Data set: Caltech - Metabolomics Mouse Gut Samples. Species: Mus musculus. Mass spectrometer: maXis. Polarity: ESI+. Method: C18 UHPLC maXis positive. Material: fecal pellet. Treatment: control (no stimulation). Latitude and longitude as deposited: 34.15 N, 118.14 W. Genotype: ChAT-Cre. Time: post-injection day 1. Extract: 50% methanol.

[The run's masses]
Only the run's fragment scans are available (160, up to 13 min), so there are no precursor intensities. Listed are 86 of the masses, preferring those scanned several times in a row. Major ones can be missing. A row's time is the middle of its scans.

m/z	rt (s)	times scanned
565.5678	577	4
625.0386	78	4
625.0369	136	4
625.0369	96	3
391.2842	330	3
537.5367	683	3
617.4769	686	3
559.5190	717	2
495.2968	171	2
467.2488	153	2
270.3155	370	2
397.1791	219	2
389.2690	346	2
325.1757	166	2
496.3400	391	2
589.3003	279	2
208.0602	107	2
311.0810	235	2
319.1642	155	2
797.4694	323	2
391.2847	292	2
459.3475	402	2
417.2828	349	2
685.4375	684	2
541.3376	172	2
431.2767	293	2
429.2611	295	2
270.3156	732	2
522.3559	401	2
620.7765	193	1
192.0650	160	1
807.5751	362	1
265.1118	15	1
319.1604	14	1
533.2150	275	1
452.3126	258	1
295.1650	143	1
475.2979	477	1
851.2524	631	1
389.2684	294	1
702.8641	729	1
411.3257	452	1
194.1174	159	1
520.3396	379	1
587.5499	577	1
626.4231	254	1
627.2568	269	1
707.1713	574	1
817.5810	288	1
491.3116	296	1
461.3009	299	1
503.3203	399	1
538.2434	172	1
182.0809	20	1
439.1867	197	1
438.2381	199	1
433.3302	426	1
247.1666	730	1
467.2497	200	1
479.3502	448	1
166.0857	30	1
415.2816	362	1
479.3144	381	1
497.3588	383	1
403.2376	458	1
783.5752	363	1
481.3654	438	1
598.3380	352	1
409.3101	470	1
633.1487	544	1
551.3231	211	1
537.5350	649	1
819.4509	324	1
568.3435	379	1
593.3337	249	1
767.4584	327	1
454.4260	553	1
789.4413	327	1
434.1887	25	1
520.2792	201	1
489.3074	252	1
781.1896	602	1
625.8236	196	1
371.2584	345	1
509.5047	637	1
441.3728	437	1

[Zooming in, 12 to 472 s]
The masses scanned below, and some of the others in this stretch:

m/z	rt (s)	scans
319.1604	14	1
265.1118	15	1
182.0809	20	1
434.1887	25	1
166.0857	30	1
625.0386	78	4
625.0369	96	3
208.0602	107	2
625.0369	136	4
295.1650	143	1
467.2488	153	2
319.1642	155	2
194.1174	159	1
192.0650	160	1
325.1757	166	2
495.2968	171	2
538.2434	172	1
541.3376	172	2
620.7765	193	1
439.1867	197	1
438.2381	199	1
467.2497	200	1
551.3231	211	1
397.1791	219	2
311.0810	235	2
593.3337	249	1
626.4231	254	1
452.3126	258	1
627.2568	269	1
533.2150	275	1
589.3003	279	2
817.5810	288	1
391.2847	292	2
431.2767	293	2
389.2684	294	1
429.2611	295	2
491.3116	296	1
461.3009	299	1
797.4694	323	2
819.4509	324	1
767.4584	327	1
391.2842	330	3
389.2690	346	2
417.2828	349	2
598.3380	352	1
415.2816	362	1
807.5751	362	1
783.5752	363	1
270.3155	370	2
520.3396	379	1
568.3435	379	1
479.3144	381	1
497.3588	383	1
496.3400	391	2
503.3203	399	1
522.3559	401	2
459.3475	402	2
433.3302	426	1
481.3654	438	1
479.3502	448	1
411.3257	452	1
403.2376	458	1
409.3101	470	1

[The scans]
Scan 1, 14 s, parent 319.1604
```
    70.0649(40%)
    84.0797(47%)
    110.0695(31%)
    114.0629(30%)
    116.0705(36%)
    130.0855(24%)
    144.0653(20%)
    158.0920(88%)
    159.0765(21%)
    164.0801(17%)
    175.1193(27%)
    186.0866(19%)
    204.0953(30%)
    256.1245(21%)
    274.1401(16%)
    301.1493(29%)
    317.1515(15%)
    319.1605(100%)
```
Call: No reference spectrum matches. Formula candidates: C12H23N4O6+, score 0.68. If right, neutral C12H22N4O6, [M+H]+. Assuming C12H23N4O6+: assigned ions: 301.1493 C12H21N4O5+, 274.1401 C11H20N3O5+, 186.0866 C7H12N3O3+, 159.0765 C6H11N2O3+, 158.0920 C6H12N3O2+, 144.0653 C6H10NO3+, 130.0855 C6H12NO2+, 116.0705 C5H10NO2+, 84.0797 C5H10N+, 70.0649 C4H8N+. Losses from the precursor: H2O to 301.1493.

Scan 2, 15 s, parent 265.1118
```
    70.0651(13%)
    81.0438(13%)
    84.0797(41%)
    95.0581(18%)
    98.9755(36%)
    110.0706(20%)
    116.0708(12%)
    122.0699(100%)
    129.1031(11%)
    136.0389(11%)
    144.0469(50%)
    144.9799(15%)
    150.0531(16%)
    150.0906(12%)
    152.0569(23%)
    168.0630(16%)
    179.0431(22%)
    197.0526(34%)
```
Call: Best ion formula, uncertain: C12H17N4OS+.
Peak formulas, by exact mass:
- 70.0651: C4H8N+
- 81.0438: C4H5N2+
- 84.0797: C5H10N+
- 110.0706: C5H8N3+
- 122.0699: C6H8N3+
- 144.0469: C6H10NOS+
- 150.0531: C6H6N4O+•
- 150.0906: C9H12NO+

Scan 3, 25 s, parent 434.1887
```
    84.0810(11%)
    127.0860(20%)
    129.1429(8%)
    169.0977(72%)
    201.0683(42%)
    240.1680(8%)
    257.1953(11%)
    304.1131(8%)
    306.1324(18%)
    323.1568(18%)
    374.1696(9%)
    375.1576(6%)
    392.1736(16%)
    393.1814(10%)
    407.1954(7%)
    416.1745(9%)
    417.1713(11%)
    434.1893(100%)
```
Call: Best ion formula, uncertain: C17H32N5O4S2+. This scan alone may not settle the call.

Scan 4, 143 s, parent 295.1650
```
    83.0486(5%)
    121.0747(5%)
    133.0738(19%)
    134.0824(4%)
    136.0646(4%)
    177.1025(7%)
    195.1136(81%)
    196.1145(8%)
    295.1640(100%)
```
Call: Composition C15H23N2O4+; not identified further. This scan alone may not settle the call.

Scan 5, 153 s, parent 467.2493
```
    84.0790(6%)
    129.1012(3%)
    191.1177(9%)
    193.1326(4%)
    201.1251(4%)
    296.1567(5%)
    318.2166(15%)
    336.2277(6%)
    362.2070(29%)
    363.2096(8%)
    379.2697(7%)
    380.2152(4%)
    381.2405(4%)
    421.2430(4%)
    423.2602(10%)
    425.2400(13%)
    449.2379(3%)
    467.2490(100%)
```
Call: Best ion formula, uncertain: C22H35N4O7+.
Peak formulas, by exact mass:
- 129.1012: C6H13N2O+
- 191.1177: C11H15N2O+
- 193.1326: C11H17N2O+
- 201.1251: C12H15N3+•
- 318.2166: C18H28N3O2+
- 336.2277: C18H30N3O3+
- 362.2070: C19H28N3O4+
- 379.2697: C20H35N4O3+ loss of C2O4
- 380.2152: C19H30N3O5+ loss of C3H5NO2
- 421.2430: C21H33N4O5+ loss of CH2O2
- 423.2602: C21H35N4O5+ loss of CO2
- 449.2379: C22H33N4O6+ loss of H2O
- 467.2490: precursor
Possible structures for C22H34N4O7 [M+H]+ (probability):
- CC(=O)NC(CCCCN=c1ccn(CCCCC(NC(C)=O)C(=O)O)c(C)c1O)C(=O)O 0.23
- not listed 0.77

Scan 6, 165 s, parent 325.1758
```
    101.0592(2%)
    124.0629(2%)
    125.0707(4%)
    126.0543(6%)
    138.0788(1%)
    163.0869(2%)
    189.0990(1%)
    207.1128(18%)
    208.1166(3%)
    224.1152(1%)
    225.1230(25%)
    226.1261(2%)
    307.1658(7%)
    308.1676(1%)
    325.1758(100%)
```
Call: Ion C16H25N2O5+, likely [M+H]+ of C16H24N2O5; structure open. This scan alone may not settle the call.
Peak formulas, by exact mass:
- 101.0592: C5H9O2+
- 125.0707: C6H9N2O+
- 126.0543: C6H8NO2+
- 163.0869: C9H11N2O+
- 207.1128: C11H15N2O2+
- 225.1230: C11H17N2O3+
- 325.1758: precursor
Possible structures for C16H24N2O5 [M+H]+ (probability):
- Z-DAP(BOC)-OL, CC(C)(C)OC(=O)NCC(CO)NC(=O)OCc1ccccc1 0.09
- CC(C)(C)OC(=O)NC(CO)CNC(=O)OCc1ccccc1 0.06
- not listed 0.85

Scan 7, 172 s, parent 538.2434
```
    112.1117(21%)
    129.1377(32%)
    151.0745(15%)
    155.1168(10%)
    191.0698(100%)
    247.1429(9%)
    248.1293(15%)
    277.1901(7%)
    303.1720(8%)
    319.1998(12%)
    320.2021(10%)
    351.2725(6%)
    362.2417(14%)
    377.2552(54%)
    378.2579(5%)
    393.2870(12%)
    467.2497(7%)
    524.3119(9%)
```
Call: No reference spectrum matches. No confident formula. Small ions: 129.1377 C7H17N2+, 112.1117 C7H14N+.

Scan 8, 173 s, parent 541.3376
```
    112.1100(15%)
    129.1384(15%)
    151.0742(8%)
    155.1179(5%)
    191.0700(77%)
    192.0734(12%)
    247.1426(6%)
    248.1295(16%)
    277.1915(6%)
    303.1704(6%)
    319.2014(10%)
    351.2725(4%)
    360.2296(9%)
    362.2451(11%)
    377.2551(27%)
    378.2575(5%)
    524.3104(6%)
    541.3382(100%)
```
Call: Ion C30H45N4O5+, likely [M+H]+ of C30H44N4O5; structure open.
Peak formulas, by exact mass:
- 129.1384: C7H17N2+
- 151.0742: C9H11O2+
- 155.1179: C8H15N2O+
- 191.0700: C11H11O3+
- 247.1426: C14H19N2O2+
- 248.1295: C17H16N2+•
- 303.1704: C17H23N2O3+
- 319.2014: C18H27N2O3+
- 351.2725: C19H35N4O2+
- 524.3104: C30H42N3O5+ loss of NH3
- 541.3382: precursor

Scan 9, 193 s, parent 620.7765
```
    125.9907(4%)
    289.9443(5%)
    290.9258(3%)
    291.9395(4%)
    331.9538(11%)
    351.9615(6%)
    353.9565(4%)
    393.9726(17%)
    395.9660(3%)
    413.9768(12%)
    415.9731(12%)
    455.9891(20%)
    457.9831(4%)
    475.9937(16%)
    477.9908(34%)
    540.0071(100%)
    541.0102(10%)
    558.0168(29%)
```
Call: Likely inorganic or metal-containing ion. This scan alone may not settle the call.

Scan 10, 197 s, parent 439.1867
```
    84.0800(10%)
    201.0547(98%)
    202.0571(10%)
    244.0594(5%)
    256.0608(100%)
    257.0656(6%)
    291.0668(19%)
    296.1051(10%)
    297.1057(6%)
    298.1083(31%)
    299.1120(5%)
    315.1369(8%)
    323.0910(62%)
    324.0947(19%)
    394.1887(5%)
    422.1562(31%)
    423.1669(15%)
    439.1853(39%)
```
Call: Ion C24H27N2O6+, likely [M+H]+ of C24H26N2O6; structure open.
Peak formulas, by exact mass:
- 84.0800: C5H10N+
- 201.0547: C12H9O3+
- 244.0594: C13H10NO4+
- 256.0608: C14H10NO4+
- 296.1051: C21H14NO+
- 297.1057: C13H17N2O6+
- 315.1369: C22H19O2+
- 323.0910: C19H15O5+
- 422.1562: C24H24NO6+ loss of NH3
- 423.1669: C24H25NO6+•
- 439.1853: precursor

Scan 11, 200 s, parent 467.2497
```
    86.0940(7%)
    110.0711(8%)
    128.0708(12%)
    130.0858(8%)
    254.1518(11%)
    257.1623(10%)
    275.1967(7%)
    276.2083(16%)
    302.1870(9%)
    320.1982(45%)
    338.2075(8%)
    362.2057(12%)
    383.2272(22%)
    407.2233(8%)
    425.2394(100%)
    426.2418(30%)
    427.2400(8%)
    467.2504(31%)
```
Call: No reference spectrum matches. No confident formula. Small ions: 130.0858 C6H12NO2+, 128.0708 C6H10NO2+.

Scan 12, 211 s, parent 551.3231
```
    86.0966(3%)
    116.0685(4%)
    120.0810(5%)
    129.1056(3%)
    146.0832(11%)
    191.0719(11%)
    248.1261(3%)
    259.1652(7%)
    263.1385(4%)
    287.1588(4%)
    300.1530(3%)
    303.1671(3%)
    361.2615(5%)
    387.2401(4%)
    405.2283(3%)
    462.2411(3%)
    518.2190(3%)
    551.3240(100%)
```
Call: Ion C31H43N4O5+, likely [M+H]+ of C31H42N4O5; structure open.
Peak formulas, by exact mass:
- 86.0966: C5H12N+
- 120.0810: C8H10N+
- 146.0832: C9H10N2+•
- 191.0719: C14H9N+•
- 259.1652: C12H23N2O4+
- 263.1385: C14H19N2O3+
- 287.1588: C13H23N2O5+
- 300.1530: C13H22N3O5+
- 361.2615: C25H33N2+
- 387.2401: C26H31N2O+
- 551.3240: precursor
Possible structures for C31H42N4O5 [M+H]+ (probability):
- COc1ccc(C=CC(=O)N2CCCCN(C=O)CCCNC(c3ccccc3)CC(=O)NCCC2)cc1OC (in silico) 0.17
- not listed 0.83

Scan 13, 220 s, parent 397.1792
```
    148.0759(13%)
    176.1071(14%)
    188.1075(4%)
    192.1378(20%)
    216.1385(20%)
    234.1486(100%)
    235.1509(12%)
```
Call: Best ion formula, uncertain: C19H29N2O5S+.
Peak formulas, by exact mass:
- 148.0759: C9H10NO+
- 176.1071: C11H14NO+
- 192.1378: C12H18NO+
- 216.1385: C14H18NO+
- 234.1486: C14H20NO2+

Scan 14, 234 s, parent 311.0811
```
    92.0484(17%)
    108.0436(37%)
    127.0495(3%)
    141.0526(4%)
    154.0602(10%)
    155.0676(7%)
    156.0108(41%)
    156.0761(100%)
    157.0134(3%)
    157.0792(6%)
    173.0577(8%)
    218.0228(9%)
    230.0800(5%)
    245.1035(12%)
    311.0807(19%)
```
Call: Likely Sulfadimethoxine, COc1cc(NS(=O)(=O)c2ccc(N)cc2)nc(OC)n1 (C12H14N4O4S, [M+H]+).
Peak formulas, by exact mass:
- 92.0484: C6H6N+
- 108.0436: C6H6NO+
- 154.0602: C6H8N3O2+
- 156.0108: C6H6NO2S+
- 156.0761: C6H10N3O2+
- 218.0228: C6H8N3O4S+ loss of C6H7N
- 245.1035: C12H13N4O2+ loss of H2O2S
- 311.0807: precursor
Possible structures for C12H14N4O4S [M+H]+ (probability):
- Sulfadimethoxine, COc1cc(NS(=O)(=O)c2ccc(N)cc2)nc(OC)n1 0.79
- sulphamoprine, COc1cc(OC)nc(NS(=O)(=O)c2ccc(N)cc2)n1 0.09
- Sulfadoxine, COc1ncnc(NS(=O)(=O)c2ccc(N)cc2)c1OC 0.05
- not listed 0.07

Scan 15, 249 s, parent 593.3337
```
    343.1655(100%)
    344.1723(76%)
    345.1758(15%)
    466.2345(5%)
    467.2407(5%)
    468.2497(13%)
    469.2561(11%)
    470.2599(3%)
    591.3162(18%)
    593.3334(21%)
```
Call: Ion C33H45N4O6+, likely [M+H]+ of C33H44N4O6; structure open. Likely class: Tetrapyrroles and derivatives.
Peak formulas, by exact mass:
- 343.1655: C19H23N2O4+
- 344.1723: C19H24N2O4+•
- 466.2345: C31H32NO3+
- 467.2407: C28H35O6+
- 469.2561: C28H37O6+
- 593.3334: precursor
Possible structures for C33H44N4O6 [M+H]+ (probability):
- CCC1=C(C)C(=O)NC1CC1=NC(=Cc2[nH]c(CC3NC(=O)C(CC)C3C)c(C)c2CCC(=O)O)C(CCC(=O)O)=C1C (in silico) 0.12
- CCC=C(C)C(Cc1[nH]c(C=C2N=C(CC3NC(=O)C(C)=C3CC)C(C)=C2CCC(=O)O)c(CCC(=O)O)c1C)NC=O 0.04
- not listed 0.84

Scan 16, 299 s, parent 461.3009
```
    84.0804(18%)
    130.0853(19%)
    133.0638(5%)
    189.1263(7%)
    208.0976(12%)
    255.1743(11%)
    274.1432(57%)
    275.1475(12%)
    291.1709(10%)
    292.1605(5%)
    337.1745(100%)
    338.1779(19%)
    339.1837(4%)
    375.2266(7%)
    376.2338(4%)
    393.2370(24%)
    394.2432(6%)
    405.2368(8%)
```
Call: Ion C26H41N2O5+, likely [M+H]+ of C26H40N2O5; structure open. This scan alone may not settle the call.
Peak formulas, by exact mass:
- 84.0804: C5H10N+
- 130.0853: C6H12NO2+
- 133.0638: C9H9O+
- 189.1263: C13H17O+
- 208.0976: C14H12N2+•
- 255.1743: C18H23O+
- 274.1432: C16H20NO3+
- 337.1745: C17H25N2O5+
- 375.2266: C21H31N2O4+ loss of C5H10O
- 393.2370: C21H33N2O5+ loss of C5H8
- 405.2368: C22H33N2O5+ loss of C4H8

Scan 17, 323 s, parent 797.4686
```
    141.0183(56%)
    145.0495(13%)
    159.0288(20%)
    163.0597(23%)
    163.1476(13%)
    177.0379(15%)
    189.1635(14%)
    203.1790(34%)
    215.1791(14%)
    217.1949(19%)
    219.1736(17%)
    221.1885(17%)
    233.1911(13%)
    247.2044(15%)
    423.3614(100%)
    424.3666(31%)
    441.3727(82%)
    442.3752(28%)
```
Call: Tentatively Soyasaponin III, CC1(C)CC(O)C2(C)CCC3(C)C(=CCC4C5(C)CCC(OC6OC(C(=O)O)C(O)C(O)C6OC6OC(CO)C(O)C(O)C6O)C(C)(CO)C5CCC43C)C2C1 or a related isomer (C42H68O14, [M+H]+).
Peak formulas, by exact mass:
- 141.0183: C6H5O4+
- 145.0495: C6H9O4+
- 159.0288: C6H7O5+
- 163.0597: C6H11O5+
- 163.1476: C12H19+
- 177.0379: C6H9O6+
- 189.1635: C14H21+
- 203.1790: C15H23+
- 215.1791: C16H23+
- 217.1949: C16H25+
- 219.1736: C15H23O+
- 221.1885: C15H25O+
- 247.2044: C17H27O+
- 423.3614: C30H47O+
- 441.3727: C30H49O2+

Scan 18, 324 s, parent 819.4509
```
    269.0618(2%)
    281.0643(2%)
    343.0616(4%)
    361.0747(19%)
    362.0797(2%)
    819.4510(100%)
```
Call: Comes out with scan 17, and together they fit one molecule, C42H68O14, as [M+H]+ there and [M+Na]+ here. Tentatively Soyasaponin III, CC1(C)CC(O)C2(C)CCC3(C)C(=CCC4C5(C)CCC(OC6OC(C(=O)O)C(O)C(O)C6OC6OC(CO)C(O)C(O)C6O)C(C)(CO)C5CCC43C)C2C1 or a related isomer (C42H68O14, [M+Na]+).
Peak formulas, by exact mass:
- 269.0618: C10H14NaO7+
- 281.0643: C13H13O7+
- 343.0616: C12H16NaO10+
- 819.4510: precursor
Possible structures for C42H68O14 [M+Na]+ (probability):
- Soyasaponin III, CC1(C)CC(O)C2(C)CCC3(C)C(=CCC4C5(C)CCC(OC6OC(C(=O)O)C(O)C(O)C6OC6OC(CO)C(O)C(O)C6O)C(C)(CO)C5CCC43C)C2C1 0.42
- CC1(C)CCC2(CO)C(O)CC3(C)C(=CCC4C5(C)CCC(OC6OC(C(=O)O)C(O)C(O)C6OC6OC(CO)C(O)C(O)C6O)C(C)(C)C5CCC43C)C2C1 0.10
- CC1(C)CC2C3=CCC4C5(C)CCC(OC6OC(C(=O)O)C(O)C(O)C6OC6OC(CO)C(O)C(O)C6O)C(C)(CO)C5CCC4(C)C3(C)CCC2(C)CC1O 0.08
- CC1(C)CCC2(C(=O)O)CCC3(C)C(CCC4C5(C)CCCC(C)(OC6OC(C(=O)O)C(O)C(O)C6OC6OC(CO)C(O)C(O)C6O)C5CCC43C)C2(C)C1 0.03
- not listed 0.37

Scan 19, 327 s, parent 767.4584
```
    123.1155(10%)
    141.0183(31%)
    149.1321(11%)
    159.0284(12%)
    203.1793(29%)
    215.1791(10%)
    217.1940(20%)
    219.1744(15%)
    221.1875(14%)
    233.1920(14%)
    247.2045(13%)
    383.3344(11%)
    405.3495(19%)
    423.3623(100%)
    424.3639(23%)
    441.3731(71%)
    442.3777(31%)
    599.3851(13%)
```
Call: Likely Soyasaponin IV, CC1(C)CC(O)C2(C)CCC3(C)C(=CCC4C5(C)CCC(OC6OC(C(=O)O)C(O)C(O)C6OC6OCC(O)C(O)C6O)C(C)(CO)C5CCC43C)C2C1 or a close isomer (C41H66O13, [M+H]+).
Peak formulas, by exact mass:
- 123.1155: C9H15+
- 141.0183: C6H5O4+
- 149.1321: C11H17+
- 159.0284: C6H7O5+
- 203.1793: C15H23+
- 215.1791: C16H23+
- 217.1940: C16H25+
- 219.1744: C15H23O+
- 247.2045: C17H27O+
- 405.3495: C30H45+
- 423.3623: C30H47O+
- 441.3731: C30H49O2+
Possible structures for C41H66O13 [M+H]+ (probability):
- Soyasaponin IV, CC1(C)CC(O)C2(C)CCC3(C)C(=CCC4C5(C)CCC(OC6OC(C(=O)O)C(O)C(O)C6OC6OCC(O)C(O)C6O)C(C)(CO)C5CCC43C)C2C1 0.31
- CC1(C)CC(O)C2(C)CCC3(C)C(=CCC4C5(C)CCC(OC6OC(C(=O)O)C(O)C(O)C6OC6OC(CO)C(O)C6O)C(C)(CO)C5CCC43C)C2C1 0.05
- not listed 0.64

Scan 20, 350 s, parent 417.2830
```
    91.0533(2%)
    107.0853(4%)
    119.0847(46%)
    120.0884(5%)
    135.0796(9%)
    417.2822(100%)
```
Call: Best ion formula, uncertain: C20H42NaO7+. Another ion of the same compound would help confirm this.
Peak formulas, by exact mass:
- 91.0533: C7H7+
- 107.0853: C8H11+
- 119.0847: C9H11+
- 135.0796: C9H11O+
- 417.2822: precursor

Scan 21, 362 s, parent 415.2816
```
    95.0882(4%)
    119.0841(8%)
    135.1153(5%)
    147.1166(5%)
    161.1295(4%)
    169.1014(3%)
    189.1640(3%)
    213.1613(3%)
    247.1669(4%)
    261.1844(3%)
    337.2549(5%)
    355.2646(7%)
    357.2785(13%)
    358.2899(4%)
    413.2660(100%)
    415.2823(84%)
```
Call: Composition C24H40NaO4+; not identified further.

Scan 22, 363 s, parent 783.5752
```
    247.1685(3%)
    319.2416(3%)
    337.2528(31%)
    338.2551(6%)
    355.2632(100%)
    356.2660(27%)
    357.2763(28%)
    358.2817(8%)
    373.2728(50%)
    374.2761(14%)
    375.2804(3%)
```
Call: Tentatively CC(CCC(=O)O)C1CCC2C3C(O)CC4CC(OC(=O)CCC(C)C5CCC6C7C(O)CC8CC(O)CCC8(C)C7CC(O)C56C)CCC4(C)C3CCC12C or a related isomer (C48H78O8, [M+H]+).
Peak formulas, by exact mass:
- 337.2528: C24H33O+
- 355.2632: C24H35O2+
- 357.2763: C24H37O2+
- 373.2728: C24H37O3+
Possible structures for C48H78O8 [M+H]+ (probability):
- CC(CCC(=O)O)C1CCC2C3C(O)CC4CC(OC(=O)CCC(C)C5CCC6C7C(O)CC8CC(O)CCC8(C)C7CC(O)C56C)CCC4(C)C3CCC12C 0.42
- CC(CCC(=O)OC1CCC2(C)C(C1)CC(O)C1C2CC(O)C2(C)C(C(C)CCC(=O)O)CCC12)C1CCC2C3CCC4CC(O)CCC4(C)C3CC(O)C12C 0.12
- CC(CCC(=O)OC1CCC2(C)C(C1)CC(O)C1C2CC(O)C2(C)C(C(C)CCC(=O)O)CCC12)C1CCC2C3C(O)CC4CC(O)CCC4(C)C3CCC12C 0.07
- not listed 0.39

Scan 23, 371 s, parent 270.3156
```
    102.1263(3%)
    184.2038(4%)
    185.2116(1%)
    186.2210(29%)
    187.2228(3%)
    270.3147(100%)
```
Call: Composition C18H40N+; not identified further. This scan alone may not settle the call.
Peak formulas, by exact mass:
- 186.2210: C12H28N+ loss of C6H12
- 270.3147: precursor

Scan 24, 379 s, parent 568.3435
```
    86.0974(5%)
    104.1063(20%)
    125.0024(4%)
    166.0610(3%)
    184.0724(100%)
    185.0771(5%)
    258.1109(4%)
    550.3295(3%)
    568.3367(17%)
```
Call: Probably LPC 22:6, C30H50NO7P, as [M+H]+.
Peak formulas, by exact mass:
- 104.1063: C5H14NO+
- 184.0724: C5H15NO4P+
- 568.3367: precursor

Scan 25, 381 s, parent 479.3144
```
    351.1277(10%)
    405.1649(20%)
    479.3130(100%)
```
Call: Composition C29H44NaO4+; not identified further. Another ion of the same compound would help confirm this.

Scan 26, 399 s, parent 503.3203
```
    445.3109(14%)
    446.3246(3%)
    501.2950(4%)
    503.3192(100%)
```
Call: Best ion formula, uncertain: C24H48NaO9+.
Peak formulas, by exact mass:
- 445.3109: C22H46NaO7+ loss of C2H2O2
- 503.3192: precursor
Possible structures for C24H48O9 [M+Na]+ (probability):
- CCCCCCCCCCOCCOCCOCCOCCOCCOCCOCC(=O)O 0.43
- not listed 0.57

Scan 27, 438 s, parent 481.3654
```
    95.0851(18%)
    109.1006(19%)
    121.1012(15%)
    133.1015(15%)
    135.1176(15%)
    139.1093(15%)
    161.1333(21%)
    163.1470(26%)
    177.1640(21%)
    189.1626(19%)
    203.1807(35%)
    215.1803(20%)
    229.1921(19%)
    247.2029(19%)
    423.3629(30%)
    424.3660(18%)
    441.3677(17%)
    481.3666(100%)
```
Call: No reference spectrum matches. No confident formula. Small ions: 163.1470 C12H19+, 133.1015 C10H13+, 121.1012 C9H13+, 109.1006 C8H13+, 95.0851 C7H11+.

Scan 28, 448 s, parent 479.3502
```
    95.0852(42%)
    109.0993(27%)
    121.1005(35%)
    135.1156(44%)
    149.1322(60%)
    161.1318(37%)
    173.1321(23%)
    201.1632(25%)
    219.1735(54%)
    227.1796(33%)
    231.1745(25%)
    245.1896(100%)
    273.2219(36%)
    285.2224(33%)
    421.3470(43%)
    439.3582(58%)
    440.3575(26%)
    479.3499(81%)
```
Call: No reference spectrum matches. No confident formula. Small ions: 173.1321 C13H17+, 161.1318 C12H17+, 149.1322 C11H17+, 135.1156 C10H15+, 121.1005 C9H13+, 95.0852 C7H11+.

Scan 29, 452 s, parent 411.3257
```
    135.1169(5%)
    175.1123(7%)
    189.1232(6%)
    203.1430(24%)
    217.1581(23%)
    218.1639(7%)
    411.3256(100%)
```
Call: Best ion formula, uncertain: C28H43O2+.
Peak formulas, by exact mass:
- 135.1169: C10H15+
- 203.1430: C14H19O+
- 217.1581: C15H21O+
- 411.3256: precursor

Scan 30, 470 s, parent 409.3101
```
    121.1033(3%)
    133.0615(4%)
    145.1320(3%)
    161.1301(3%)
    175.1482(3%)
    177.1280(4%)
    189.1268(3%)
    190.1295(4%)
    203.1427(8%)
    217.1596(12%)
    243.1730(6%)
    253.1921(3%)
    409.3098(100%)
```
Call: Best ion formula, uncertain: C28H41O2+.

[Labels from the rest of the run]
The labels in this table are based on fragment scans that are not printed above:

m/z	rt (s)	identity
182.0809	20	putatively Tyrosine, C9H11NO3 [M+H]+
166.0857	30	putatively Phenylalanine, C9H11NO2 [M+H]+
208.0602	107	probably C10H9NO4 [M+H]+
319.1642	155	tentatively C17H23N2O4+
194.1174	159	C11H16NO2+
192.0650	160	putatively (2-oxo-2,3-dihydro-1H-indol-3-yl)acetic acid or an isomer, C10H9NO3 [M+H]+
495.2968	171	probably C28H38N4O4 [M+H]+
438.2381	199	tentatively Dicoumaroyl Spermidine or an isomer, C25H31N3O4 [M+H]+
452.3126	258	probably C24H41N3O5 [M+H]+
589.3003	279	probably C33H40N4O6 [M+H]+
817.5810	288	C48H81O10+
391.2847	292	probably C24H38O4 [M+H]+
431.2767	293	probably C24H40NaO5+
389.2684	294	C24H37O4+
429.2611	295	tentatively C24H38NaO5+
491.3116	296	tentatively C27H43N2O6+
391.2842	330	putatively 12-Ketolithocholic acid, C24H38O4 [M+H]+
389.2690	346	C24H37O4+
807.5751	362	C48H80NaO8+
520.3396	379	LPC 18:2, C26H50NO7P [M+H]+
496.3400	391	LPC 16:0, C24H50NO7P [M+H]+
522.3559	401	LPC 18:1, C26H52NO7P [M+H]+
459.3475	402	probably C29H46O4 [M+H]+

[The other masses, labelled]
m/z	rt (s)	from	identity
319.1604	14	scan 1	unknown
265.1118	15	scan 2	tentatively C12H17N4OS+
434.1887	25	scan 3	tentatively C17H32N5O4S2+
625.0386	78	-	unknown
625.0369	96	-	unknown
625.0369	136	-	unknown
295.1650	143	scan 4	probably C15H23N2O4+
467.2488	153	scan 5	tentatively C22H35N4O7+
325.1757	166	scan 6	probably C16H24N2O5 [M+H]+
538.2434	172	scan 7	unknown
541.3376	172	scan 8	probably C30H44N4O5 [M+H]+
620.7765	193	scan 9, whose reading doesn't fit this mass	unknown
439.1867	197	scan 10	probably C24H26N2O6 [M+H]+
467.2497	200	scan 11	unknown
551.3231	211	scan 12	probably C31H42N4O5 [M+H]+
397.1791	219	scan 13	tentatively C19H29N2O5S+
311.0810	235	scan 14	likely Sulfadimethoxine, C12H14N4O4S [M+H]+, often an added standard
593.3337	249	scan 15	probably C33H44N4O6 [M+H]+
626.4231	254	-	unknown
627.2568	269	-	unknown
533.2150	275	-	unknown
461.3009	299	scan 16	probably C26H40N2O5 [M+H]+
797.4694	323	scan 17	tentatively Soyasaponin III or an isomer, C42H68O14 [M+H]+
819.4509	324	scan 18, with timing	probably [M+Na]+ of the molecule that gives 797.4694 (tentatively Soyasaponin III or an isomer)
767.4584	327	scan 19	likely Soyasaponin IV or an isomer, C41H66O13 [M+H]+
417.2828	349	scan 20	tentatively C20H42NaO7+
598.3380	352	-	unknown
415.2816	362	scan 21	probably C24H40NaO4+
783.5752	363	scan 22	tentatively CC(CCC(=O)O)C1CCC2C3C(O)CC4CC(OC(=O)CCC(C)C5CCC6C7C(O)CC8CC(O)CCC8(C)C7CC(O)C56C)CCC4(C)C3CCC12C or an isomer, C48H78O8 [M+H]+
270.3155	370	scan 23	probably C18H40N+
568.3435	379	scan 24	likely LPC 22:6, C30H50NO7P [M+H]+
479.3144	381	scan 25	probably C29H44NaO4+
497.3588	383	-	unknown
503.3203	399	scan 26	tentatively C24H48NaO9+
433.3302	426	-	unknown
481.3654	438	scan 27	unknown
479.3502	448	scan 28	unknown
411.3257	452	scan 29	tentatively C28H43O2+
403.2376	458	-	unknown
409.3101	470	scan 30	tentatively C28H41O2+

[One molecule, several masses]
- At 323 s, 2 masses probably come from one molecule, tentatively Soyasaponin III or an isomer (C42H68O14): 797.4694 [M+H]+ and 819.4509 [M+Na]+.